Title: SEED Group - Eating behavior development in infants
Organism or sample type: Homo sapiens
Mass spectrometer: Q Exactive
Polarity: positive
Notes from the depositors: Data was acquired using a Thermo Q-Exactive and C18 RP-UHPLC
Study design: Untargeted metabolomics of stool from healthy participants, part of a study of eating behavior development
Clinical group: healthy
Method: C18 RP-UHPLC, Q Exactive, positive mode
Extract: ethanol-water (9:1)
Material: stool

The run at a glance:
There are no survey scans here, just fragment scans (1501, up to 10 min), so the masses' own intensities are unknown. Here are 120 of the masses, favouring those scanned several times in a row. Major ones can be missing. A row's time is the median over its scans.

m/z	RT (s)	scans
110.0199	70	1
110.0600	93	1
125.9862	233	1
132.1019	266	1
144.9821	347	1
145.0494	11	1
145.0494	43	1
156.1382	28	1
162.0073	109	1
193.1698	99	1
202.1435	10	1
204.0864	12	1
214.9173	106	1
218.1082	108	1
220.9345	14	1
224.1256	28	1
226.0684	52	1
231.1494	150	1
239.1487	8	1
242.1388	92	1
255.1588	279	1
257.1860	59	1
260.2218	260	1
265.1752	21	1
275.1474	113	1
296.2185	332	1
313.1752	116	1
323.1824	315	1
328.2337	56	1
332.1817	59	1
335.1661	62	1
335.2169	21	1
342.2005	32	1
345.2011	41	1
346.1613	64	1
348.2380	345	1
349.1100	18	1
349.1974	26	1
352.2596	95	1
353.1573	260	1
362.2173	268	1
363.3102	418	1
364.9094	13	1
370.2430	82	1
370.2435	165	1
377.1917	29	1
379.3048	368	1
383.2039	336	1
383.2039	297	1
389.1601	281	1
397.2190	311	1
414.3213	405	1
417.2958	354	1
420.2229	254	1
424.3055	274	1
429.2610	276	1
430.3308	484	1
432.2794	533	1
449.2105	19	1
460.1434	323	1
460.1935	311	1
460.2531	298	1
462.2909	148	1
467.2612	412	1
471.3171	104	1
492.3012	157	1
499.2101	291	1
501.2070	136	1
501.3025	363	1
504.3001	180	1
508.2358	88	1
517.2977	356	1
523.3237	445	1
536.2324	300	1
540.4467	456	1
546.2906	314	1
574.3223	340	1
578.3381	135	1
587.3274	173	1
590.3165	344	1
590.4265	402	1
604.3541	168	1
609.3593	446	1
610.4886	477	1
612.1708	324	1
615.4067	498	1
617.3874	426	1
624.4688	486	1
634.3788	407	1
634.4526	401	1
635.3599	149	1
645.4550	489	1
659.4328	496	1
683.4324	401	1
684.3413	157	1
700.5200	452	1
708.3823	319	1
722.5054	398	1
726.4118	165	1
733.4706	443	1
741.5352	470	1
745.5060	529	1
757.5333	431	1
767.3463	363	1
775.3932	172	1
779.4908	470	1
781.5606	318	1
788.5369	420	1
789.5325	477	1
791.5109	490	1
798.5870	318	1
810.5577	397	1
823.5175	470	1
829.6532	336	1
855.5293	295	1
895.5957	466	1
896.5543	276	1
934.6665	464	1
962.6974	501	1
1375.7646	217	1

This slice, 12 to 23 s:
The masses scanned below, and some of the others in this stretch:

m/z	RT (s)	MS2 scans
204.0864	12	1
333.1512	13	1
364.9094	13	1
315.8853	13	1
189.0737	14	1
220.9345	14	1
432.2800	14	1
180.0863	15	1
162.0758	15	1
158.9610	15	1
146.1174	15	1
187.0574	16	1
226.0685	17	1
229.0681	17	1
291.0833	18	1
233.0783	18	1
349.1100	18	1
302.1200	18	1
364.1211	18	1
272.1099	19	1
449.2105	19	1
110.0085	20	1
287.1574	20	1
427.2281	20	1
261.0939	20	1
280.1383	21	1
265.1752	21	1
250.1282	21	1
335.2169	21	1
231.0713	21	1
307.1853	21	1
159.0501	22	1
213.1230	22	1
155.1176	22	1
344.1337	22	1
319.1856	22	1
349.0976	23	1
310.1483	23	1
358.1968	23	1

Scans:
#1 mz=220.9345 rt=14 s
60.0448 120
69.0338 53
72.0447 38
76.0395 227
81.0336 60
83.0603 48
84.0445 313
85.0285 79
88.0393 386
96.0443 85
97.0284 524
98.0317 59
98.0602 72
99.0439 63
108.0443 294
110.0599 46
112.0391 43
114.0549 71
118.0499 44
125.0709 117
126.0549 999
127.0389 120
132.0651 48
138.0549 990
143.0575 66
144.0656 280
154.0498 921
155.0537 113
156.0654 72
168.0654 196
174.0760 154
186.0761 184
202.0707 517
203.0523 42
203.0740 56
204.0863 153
No annotation.

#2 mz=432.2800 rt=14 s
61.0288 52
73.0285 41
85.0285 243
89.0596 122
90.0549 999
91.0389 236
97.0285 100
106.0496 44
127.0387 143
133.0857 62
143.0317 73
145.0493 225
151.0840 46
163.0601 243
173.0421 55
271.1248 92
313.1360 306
Ion formula probably C18H42NO10+. A better scan would help confirm this. (p = 0.80).
Fragment ions:
  m/z 61.0288 C2H5O2+
  m/z 73.0285 C3H5O2+
  m/z 85.0285 C4H5O2+
  m/z 89.0596 C4H9O2+
  m/z 91.0389 C3H7O3+
  m/z 97.0285 C5H5O2+
  m/z 127.0387 C6H7O3+
  m/z 145.0493 C6H9O4+
  m/z 163.0601 C6H11O5+

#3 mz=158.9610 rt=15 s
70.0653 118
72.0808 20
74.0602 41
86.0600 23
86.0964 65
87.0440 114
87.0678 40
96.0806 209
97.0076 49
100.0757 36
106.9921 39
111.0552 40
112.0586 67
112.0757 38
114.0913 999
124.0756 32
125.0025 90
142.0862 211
No annotation.

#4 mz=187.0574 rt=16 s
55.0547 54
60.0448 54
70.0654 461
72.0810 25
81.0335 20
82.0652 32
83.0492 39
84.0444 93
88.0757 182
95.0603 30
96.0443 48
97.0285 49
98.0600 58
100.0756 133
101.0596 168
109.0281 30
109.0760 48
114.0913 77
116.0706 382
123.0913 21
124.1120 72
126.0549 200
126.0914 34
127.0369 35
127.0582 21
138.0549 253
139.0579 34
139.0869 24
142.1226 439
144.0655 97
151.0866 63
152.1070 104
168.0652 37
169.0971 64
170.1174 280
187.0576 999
Small ions: 101.0596 C5H9O2+, 96.0443 C5H6NO+, 95.0603 C5H7N2+, 84.0444 C4H6NO+, 82.0652 C5H8N+, 55.0547 C4H7+.

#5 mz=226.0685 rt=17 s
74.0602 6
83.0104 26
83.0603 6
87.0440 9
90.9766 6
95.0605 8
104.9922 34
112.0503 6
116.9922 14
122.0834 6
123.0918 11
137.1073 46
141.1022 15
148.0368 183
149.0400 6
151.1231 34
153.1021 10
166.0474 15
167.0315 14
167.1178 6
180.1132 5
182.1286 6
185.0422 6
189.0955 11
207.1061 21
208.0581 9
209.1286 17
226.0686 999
Ion formula probably C8H13NNaO5+. (p = 0.57).
Fragment ions:
  m/z 83.0104 C2H4NaO2+
  m/z 87.0440 C4H7O2+
  m/z 148.0368 C6H7NNaO2+ (C2H6O3 lost)
  m/z 166.0474 C6H9NNaO3+ (C2H4O2 lost)
  m/z 167.0315 C6H8NaO4+ (C2H5NO lost)
  m/z 208.0581 C8H11NNaO4+ (H2O lost)
  m/z 226.0686 C8H13NNaO5+ precursor

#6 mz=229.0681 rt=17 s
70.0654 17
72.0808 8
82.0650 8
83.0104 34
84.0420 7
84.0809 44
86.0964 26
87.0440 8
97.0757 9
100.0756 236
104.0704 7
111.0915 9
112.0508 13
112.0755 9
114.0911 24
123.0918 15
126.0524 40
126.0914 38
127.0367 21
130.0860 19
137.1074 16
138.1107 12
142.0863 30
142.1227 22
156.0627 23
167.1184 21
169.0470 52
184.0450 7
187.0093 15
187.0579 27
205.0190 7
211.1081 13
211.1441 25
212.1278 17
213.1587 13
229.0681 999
Neutral losses: C2H2O to 187.0579, C2H4O2 to 169.0470, C6H10O4 to 83.0104. Small ions: 70.0654 C4H8N+.

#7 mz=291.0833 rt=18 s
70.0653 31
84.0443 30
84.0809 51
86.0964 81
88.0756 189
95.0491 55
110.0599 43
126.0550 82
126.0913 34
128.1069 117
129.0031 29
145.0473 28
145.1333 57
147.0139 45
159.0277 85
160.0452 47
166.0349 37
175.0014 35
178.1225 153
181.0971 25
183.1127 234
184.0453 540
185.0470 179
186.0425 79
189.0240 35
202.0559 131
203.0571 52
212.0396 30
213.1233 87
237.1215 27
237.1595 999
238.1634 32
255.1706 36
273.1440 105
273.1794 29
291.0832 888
Small ions: 128.1069 C7H14NO+, 126.0550 C6H8NO2+, 95.0491 C6H7O+, 88.0756 C4H10NO+, 86.0964 C5H12N+, 84.0809 C5H10N+.

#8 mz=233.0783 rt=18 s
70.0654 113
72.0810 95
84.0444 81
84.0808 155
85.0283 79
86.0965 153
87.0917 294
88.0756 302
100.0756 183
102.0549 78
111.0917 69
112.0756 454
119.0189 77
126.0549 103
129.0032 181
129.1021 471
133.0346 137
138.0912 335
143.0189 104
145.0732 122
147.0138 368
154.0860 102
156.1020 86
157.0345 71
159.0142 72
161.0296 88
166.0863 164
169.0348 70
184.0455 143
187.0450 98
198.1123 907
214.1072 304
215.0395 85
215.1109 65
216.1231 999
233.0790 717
Small ions: 156.1020 C8H14NO2+, 154.0860 C8H12NO2+, 129.1021 C6H13N2O+, 126.0549 C6H8NO2+, 112.0756 C6H10NO+, 111.0917 C6H11N2+, 102.0549 C4H8NO2+, 100.0756 C5H10NO+, 88.0756 C4H10NO+, 87.0917 C4H11N2+, 86.0965 C5H12N+, 85.0283 C4H5O2+, 84.0808 C5H10N+, 84.0444 C4H6NO+, 72.0810 C4H10N+, 70.0654 C4H8N+.

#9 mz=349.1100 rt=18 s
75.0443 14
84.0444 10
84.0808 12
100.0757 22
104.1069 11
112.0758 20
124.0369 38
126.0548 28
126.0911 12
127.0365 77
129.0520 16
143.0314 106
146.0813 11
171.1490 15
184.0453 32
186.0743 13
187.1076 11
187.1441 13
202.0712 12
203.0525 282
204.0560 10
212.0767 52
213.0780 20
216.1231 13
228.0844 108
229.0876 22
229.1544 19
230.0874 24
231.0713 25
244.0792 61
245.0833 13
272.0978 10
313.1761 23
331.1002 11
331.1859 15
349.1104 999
C12H22NaO10+; most likely C12H22O10 as [M+Na]+. No structure assigned. (p = 0.84).
Fragment ions:
  m/z 75.0443 C3H7O2+
  m/z 127.0365 C4H8NaO3+
  m/z 129.0520 C4H10NaO3+
  m/z 143.0314 C4H8NaO4+
  m/z 203.0525 C6H12NaO6+
  m/z 231.0713 C6H15O9+
  m/z 349.1104 C12H22NaO10+ precursor
Structure candidates for C12H22O10 [M+Na]+, most likely first:
  Neohesperidose, CC1OC(OC2C(O)OC(CO)C(O)C2O)C(O)C(O)C1O: 33%
  alpha-fucosyl-(1->2)-galactose, CC1OC(OC(C=O)C(O)C(O)C(O)CO)C(O)C(O)C1O: 5%
  not listed: 62%

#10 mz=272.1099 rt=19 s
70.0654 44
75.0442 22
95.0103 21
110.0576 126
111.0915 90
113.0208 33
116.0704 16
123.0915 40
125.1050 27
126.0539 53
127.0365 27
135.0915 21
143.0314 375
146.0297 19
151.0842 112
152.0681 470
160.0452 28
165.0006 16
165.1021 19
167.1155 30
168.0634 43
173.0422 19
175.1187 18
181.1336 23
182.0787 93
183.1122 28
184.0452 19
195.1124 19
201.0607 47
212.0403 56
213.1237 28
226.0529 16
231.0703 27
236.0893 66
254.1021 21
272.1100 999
Ion formula probably C10H19NNaO6+. (p = 0.57).
Fragment ions:
  m/z 70.0654 C4H8N+
  m/z 75.0442 C3H7O2+
  m/z 95.0103 C3H4NaO2+
  m/z 110.0576 C4H9NNaO+
  m/z 113.0208 C3H6NaO3+
  m/z 127.0365 C4H8NaO3+
  m/z 143.0314 C4H8NaO4+
  m/z 152.0681 C6H11NNaO2+
  m/z 168.0634 C6H11NNaO3+
  m/z 173.0422 C5H10NaO5+ (C5H9NO lost)
  m/z 182.0787 C7H13NNaO3+ (C3H6O3 lost)
  m/z 272.1100 C10H19NNaO6+ precursor

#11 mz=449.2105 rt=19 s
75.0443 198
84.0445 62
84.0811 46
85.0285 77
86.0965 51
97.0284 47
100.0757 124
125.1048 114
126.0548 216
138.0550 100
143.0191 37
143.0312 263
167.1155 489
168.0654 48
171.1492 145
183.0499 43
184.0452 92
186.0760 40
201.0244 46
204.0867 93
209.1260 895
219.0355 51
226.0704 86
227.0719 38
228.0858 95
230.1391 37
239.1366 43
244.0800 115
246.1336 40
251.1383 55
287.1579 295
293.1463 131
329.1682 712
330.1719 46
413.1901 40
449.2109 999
C17H34N2NaO10+; most likely C17H34N2O10 as [M+Na]+. No structure assigned. (p = 0.88). Likely class: Organooxygen compounds. Another ion of the same compound would help confirm this.
Fragment ions:
  m/z 75.0443 C3H7O2+
  m/z 84.0445 C4H6NO+
  m/z 84.0811 C5H10N+
  m/z 85.0285 C4H5O2+
  m/z 86.0965 C5H12N+
  m/z 97.0284 C5H5O2+
  m/z 100.0757 C5H10NO+
  m/z 125.1048 C5H14N2Na+
  m/z 126.0548 C6H8NO2+
  m/z 138.0550 C7H8NO2+
  m/z 143.0312 C4H8NaO4+
  m/z 167.1155 C7H16N2NaO+
  m/z 168.0654 C8H10NO3+
  m/z 171.1492 C9H19N2O+
  m/z 183.0499 C5H11O7+
  m/z 184.0452 C4H10NO7+
  m/z 186.0760 C8H12NO4+
  m/z 204.0867 C8H14NO5+
  m/z 209.1260 C9H18N2NaO2+
  m/z 226.0704 C10H12NO5+
  m/z 228.0858 C10H14NO5+
  m/z 230.1391 C11H20NO4+
  m/z 239.1366 C10H20N2NaO3+
  m/z 244.0800 C8H15NNaO6+
  m/z 246.1336 C11H20NO5+
  m/z 287.1579 C11H24N2NaO5+
  m/z 329.1682 C13H26N2NaO6+
  m/z 449.2109 C17H34N2NaO10+ precursor

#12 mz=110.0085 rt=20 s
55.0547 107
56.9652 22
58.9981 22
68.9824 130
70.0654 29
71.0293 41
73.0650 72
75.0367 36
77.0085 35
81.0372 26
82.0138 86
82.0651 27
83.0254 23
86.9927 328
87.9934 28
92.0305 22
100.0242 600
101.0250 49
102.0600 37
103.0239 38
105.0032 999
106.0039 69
Likely magnesium adduct ion: MgC3H4NO2+. (p = 0.96)

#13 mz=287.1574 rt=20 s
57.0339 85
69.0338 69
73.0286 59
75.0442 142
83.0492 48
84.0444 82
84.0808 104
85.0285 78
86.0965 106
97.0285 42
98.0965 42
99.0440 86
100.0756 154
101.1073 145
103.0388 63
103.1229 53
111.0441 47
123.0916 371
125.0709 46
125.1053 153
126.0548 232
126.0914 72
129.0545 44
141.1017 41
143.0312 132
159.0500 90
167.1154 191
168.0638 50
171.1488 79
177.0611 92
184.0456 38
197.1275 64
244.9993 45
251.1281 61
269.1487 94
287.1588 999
Ion formula probably C11H24N2NaO5+. Another ion of the same compound would help confirm this. (p = 0.53).
Fragment ions:
  m/z 57.0339 C3H5O+
  m/z 69.0338 C4H5O+
  m/z 73.0286 C3H5O2+
  m/z 75.0442 C3H7O2+
  m/z 83.0492 C5H7O+
  m/z 84.0444 C4H6NO+
  m/z 84.0808 C5H10N+
  m/z 85.0285 C4H5O2+
  m/z 86.0965 C5H12N+
  m/z 97.0285 C5H5O2+
  m/z 98.0965 C6H12N+
  m/z 99.0440 C5H7O2+
  m/z 100.0756 C5H10NO+
  m/z 101.1073 C5H13N2+
  m/z 103.0388 C4H7O3+
  m/z 103.1229 C5H15N2+
  m/z 111.0441 C6H7O2+
  m/z 123.0916 C7H11N2+
  m/z 125.0709 C6H9N2O+
  m/z 125.1053 C5H14N2Na+
  m/z 126.0548 C6H8NO2+
  m/z 126.0914 C7H12NO+
  m/z 129.0545 C6H9O3+
  m/z 141.1017 C7H13N2O+
  m/z 143.0312 C4H8NaO4+
  m/z 167.1154 C7H16N2NaO+
  m/z 168.0638 C6H11NNaO3+
  m/z 171.1488 C9H19N2O+
  m/z 197.1275 C10H17N2O2+
  m/z 287.1588 C11H24N2NaO5+ precursor

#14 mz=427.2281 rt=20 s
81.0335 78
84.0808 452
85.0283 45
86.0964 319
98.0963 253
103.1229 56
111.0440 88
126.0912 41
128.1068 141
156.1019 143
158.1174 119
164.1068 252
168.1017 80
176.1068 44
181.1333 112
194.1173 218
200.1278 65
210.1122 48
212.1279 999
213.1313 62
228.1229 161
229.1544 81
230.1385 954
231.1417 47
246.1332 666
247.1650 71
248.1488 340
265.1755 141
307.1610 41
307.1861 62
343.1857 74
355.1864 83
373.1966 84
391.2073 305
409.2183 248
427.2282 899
Appears at about the same time as scan 11, and together they fit one molecule, C17H34N2O10, as [M+Na]+ there and [M+H]+ here. So this ion is probably C17H35N2O10+.
Fragment ions:
  m/z 81.0335 C5H5O+
  m/z 84.0808 C5H10N+
  m/z 85.0283 C4H5O2+
  m/z 86.0964 C5H12N+
  m/z 98.0963 C6H12N+
  m/z 103.1229 C5H15N2+
  m/z 111.0440 C6H7O2+
  m/z 126.0912 C7H12NO+
  m/z 128.1068 C7H14NO+
  m/z 156.1019 C8H14NO2+
  m/z 158.1174 C8H16NO2+
  m/z 164.1068 C10H14NO+
  m/z 168.1017 C9H14NO2+
  m/z 176.1068 C11H14NO+
  m/z 181.1333 C10H17N2O+
  m/z 194.1173 C11H16NO2+
  m/z 200.1278 C10H18NO3+
  m/z 210.1122 C11H16NO3+
  m/z 212.1279 C11H18NO3+
  m/z 228.1229 C11H18NO4+
  m/z 229.1544 C11H21N2O3+
  m/z 230.1385 C11H20NO4+
  m/z 246.1332 C11H20NO5+
  m/z 247.1650 C11H23N2O4+
  m/z 248.1488 C11H22NO5+
  m/z 265.1755 C11H25N2O5+
  m/z 307.1861 C13H27N2O6+
  m/z 343.1857 C16H27N2O6+
  m/z 355.1864 C17H27N2O6+
  m/z 373.1966 C17H29N2O7+ (3 H2O lost)
  m/z 391.2073 C17H31N2O8+ (2 H2O lost)
  m/z 409.2183 C17H33N2O9+ (H2O lost)
  m/z 427.2282 C17H35N2O10+ precursor

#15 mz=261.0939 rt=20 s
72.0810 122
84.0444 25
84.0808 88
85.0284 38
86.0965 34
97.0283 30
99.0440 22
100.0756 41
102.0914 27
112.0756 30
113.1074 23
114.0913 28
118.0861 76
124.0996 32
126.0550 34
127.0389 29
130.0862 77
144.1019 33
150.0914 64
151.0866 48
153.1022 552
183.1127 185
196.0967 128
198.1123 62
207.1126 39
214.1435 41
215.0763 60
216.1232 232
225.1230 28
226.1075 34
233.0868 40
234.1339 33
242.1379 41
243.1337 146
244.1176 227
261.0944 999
Small ions: 153.1022 C8H13N2O+, 151.0866 C8H11N2O+, 130.0862 C6H12NO2+, 126.0550 C6H8NO2+, 118.0861 C5H12NO2+, 114.0913 C6H12NO+, 112.0756 C6H10NO+, 100.0756 C5H10NO+, 97.0283 C5H5O2+, 86.0965 C5H12N+, 85.0284 C4H5O2+, 84.0808 C5H10N+.

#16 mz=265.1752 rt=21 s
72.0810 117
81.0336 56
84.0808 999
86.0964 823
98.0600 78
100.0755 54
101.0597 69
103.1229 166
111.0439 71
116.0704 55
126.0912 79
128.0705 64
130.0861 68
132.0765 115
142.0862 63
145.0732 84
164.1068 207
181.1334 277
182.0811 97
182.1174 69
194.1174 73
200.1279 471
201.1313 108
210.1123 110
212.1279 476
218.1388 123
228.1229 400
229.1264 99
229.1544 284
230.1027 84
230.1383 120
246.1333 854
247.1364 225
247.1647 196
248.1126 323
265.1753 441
C11H25N2O5+; most likely C11H24N2O5 as [M+H]+. No structure assigned. (p = 0.89). Likely class: Organooxygen compounds.
Fragment ions:
  m/z 72.0810 C4H10N+
  m/z 81.0336 C5H5O+
  m/z 84.0808 C5H10N+
  m/z 86.0964 C5H12N+
  m/z 98.0600 C5H8NO+
  m/z 100.0755 C5H10NO+
  m/z 101.0597 C5H9O2+
  m/z 103.1229 C5H15N2+
  m/z 111.0439 C6H7O2+
  m/z 116.0704 C5H10NO2+
  m/z 126.0912 C7H12NO+
  m/z 128.0705 C6H10NO2+
  m/z 130.0861 C6H12NO2+
  m/z 142.0862 C7H12NO2+
  m/z 164.1068 C10H14NO+
  m/z 181.1334 C10H17N2O+
  m/z 182.1174 C10H16NO2+
  m/z 194.1174 C11H16NO2+
  m/z 200.1279 C10H18NO3+
  m/z 212.1279 C11H18NO3+ (2 H2O + NH3 lost)
  m/z 218.1388 C10H20NO4+ (CH5NO lost)
  m/z 229.1544 C11H21N2O3+ (2 H2O lost)
  m/z 230.1383 C11H20NO4+ (H2O + NH3 lost)
  m/z 247.1647 C11H23N2O4+ (H2O lost)
  m/z 265.1753 C11H25N2O5+ precursor
Structure candidates for C11H24N2O5 [M+H]+, most likely first:
  NCCCCCNCC(=O)C(O)C(O)C(O)CO (in silico): 13%
  NCCCCCNC(C=O)C(O)C(O)C(O)CO (in silico): 3%
  not listed: 84%

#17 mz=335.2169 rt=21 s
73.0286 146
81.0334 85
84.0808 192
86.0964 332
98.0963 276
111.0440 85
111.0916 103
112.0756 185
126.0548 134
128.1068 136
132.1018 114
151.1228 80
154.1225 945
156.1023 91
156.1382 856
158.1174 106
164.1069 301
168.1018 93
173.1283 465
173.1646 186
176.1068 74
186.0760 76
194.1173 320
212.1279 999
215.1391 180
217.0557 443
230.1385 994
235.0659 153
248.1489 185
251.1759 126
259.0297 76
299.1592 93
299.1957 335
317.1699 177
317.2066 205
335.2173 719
Ion formula probably C15H31N2O6+. (p = 0.63).
Fragment ions:
  m/z 73.0286 C3H5O2+
  m/z 81.0334 C5H5O+
  m/z 84.0808 C5H10N+
  m/z 86.0964 C5H12N+
  m/z 98.0963 C6H12N+
  m/z 111.0440 C6H7O2+
  m/z 111.0916 C6H11N2+
  m/z 112.0756 C6H10NO+
  m/z 126.0548 C6H8NO2+
  m/z 128.1068 C7H14NO+
  m/z 132.1018 C6H14NO2+
  m/z 151.1228 C9H15N2+
  m/z 154.1225 C9H16NO+
  m/z 156.1023 C8H14NO2+
  m/z 156.1382 C9H18NO+
  m/z 158.1174 C8H16NO2+
  m/z 164.1069 C10H14NO+
  m/z 168.1018 C9H14NO2+
  m/z 173.1283 C8H17N2O2+
  m/z 173.1646 C9H21N2O+
  m/z 176.1068 C11H14NO+
  m/z 215.1391 C10H19N2O3+
  m/z 230.1385 C11H20NO4+
  m/z 248.1489 C11H22NO5+ (C4H9NO lost)
  m/z 251.1759 C14H23N2O2+
  m/z 299.1957 C15H27N2O4+ (2 H2O lost)
  m/z 317.2066 C15H29N2O5+ (H2O lost)
  m/z 335.2173 C15H31N2O6+ precursor

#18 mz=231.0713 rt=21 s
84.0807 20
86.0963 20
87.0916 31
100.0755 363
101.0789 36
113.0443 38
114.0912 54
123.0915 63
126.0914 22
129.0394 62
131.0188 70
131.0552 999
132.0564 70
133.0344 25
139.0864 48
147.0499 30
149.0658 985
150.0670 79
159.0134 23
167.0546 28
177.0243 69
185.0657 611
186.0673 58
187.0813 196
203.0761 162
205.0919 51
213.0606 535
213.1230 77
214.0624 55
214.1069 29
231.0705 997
Neutral losses: H2O to 213.0606, CO to 203.0761, CO2 to 187.0813, CH2O2 to 185.0657.

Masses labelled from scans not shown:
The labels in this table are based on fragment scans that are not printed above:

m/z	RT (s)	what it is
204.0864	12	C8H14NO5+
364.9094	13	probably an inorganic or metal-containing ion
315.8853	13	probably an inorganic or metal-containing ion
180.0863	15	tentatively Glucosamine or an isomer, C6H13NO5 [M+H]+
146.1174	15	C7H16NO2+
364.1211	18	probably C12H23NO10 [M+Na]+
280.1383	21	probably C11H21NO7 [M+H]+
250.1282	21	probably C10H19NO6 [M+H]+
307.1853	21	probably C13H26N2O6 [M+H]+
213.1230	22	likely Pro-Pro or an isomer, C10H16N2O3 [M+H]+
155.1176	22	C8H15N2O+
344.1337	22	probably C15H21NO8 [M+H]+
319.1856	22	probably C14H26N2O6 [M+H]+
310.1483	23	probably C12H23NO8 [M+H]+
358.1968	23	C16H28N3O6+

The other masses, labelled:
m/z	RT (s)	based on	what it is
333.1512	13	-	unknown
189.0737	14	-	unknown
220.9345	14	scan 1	unknown
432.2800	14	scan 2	tentatively C18H42NO10+
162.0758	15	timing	probably [M+H-H2O]+ of the molecule that gives 180.0863 (tentatively Glucosamine or an isomer)
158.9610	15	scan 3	unknown
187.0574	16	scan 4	unknown
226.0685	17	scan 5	tentatively C8H13NNaO5+
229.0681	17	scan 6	unknown
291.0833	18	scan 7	unknown
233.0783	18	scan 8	unknown
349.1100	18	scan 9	probably C12H22O10 [M+Na]+
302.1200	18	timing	probably [M+Na]+ of the molecule that gives 280.1383 (C11H21NO7)
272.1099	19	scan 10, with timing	probably [M+Na]+ of the molecule that gives 250.1282 (C10H19NO6)
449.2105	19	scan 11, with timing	probably [M+Na]+ of the molecule that gives 427.2281 (C17H34N2O10)
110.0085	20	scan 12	probably a magnesium adduct ion
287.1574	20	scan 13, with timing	probably [M+Na]+ of the molecule that gives 265.1752 (C11H24N2O5)
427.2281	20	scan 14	probably C17H34N2O10 [M+H]+
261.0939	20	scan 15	unknown
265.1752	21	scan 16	probably C11H24N2O5 [M+H]+
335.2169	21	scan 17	tentatively C15H31N2O6+
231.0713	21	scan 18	unknown
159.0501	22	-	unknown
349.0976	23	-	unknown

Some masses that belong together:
- At 15 s, 2 masses probably come from one molecule, tentatively Glucosamine or an isomer (C6H13NO5): 180.0863 [M+H]+ and 162.0758 [M+H-H2O]+.
- At 20 s, 2 masses probably come from one molecule, C17H34N2O10: 427.2281 [M+H]+ and 449.2105 [M+Na]+.
- At 21 s, 2 masses probably come from one molecule, C11H21NO7: 280.1383 [M+H]+ and 302.1200 [M+Na]+.
- At 21 s, 2 masses probably come from one molecule, C11H24N2O5: 265.1752 [M+H]+ and 287.1574 [M+Na]+.
- At 21 s, 2 masses probably come from one molecule, C10H19NO6: 250.1282 [M+H]+ and 272.1099 [M+Na]+.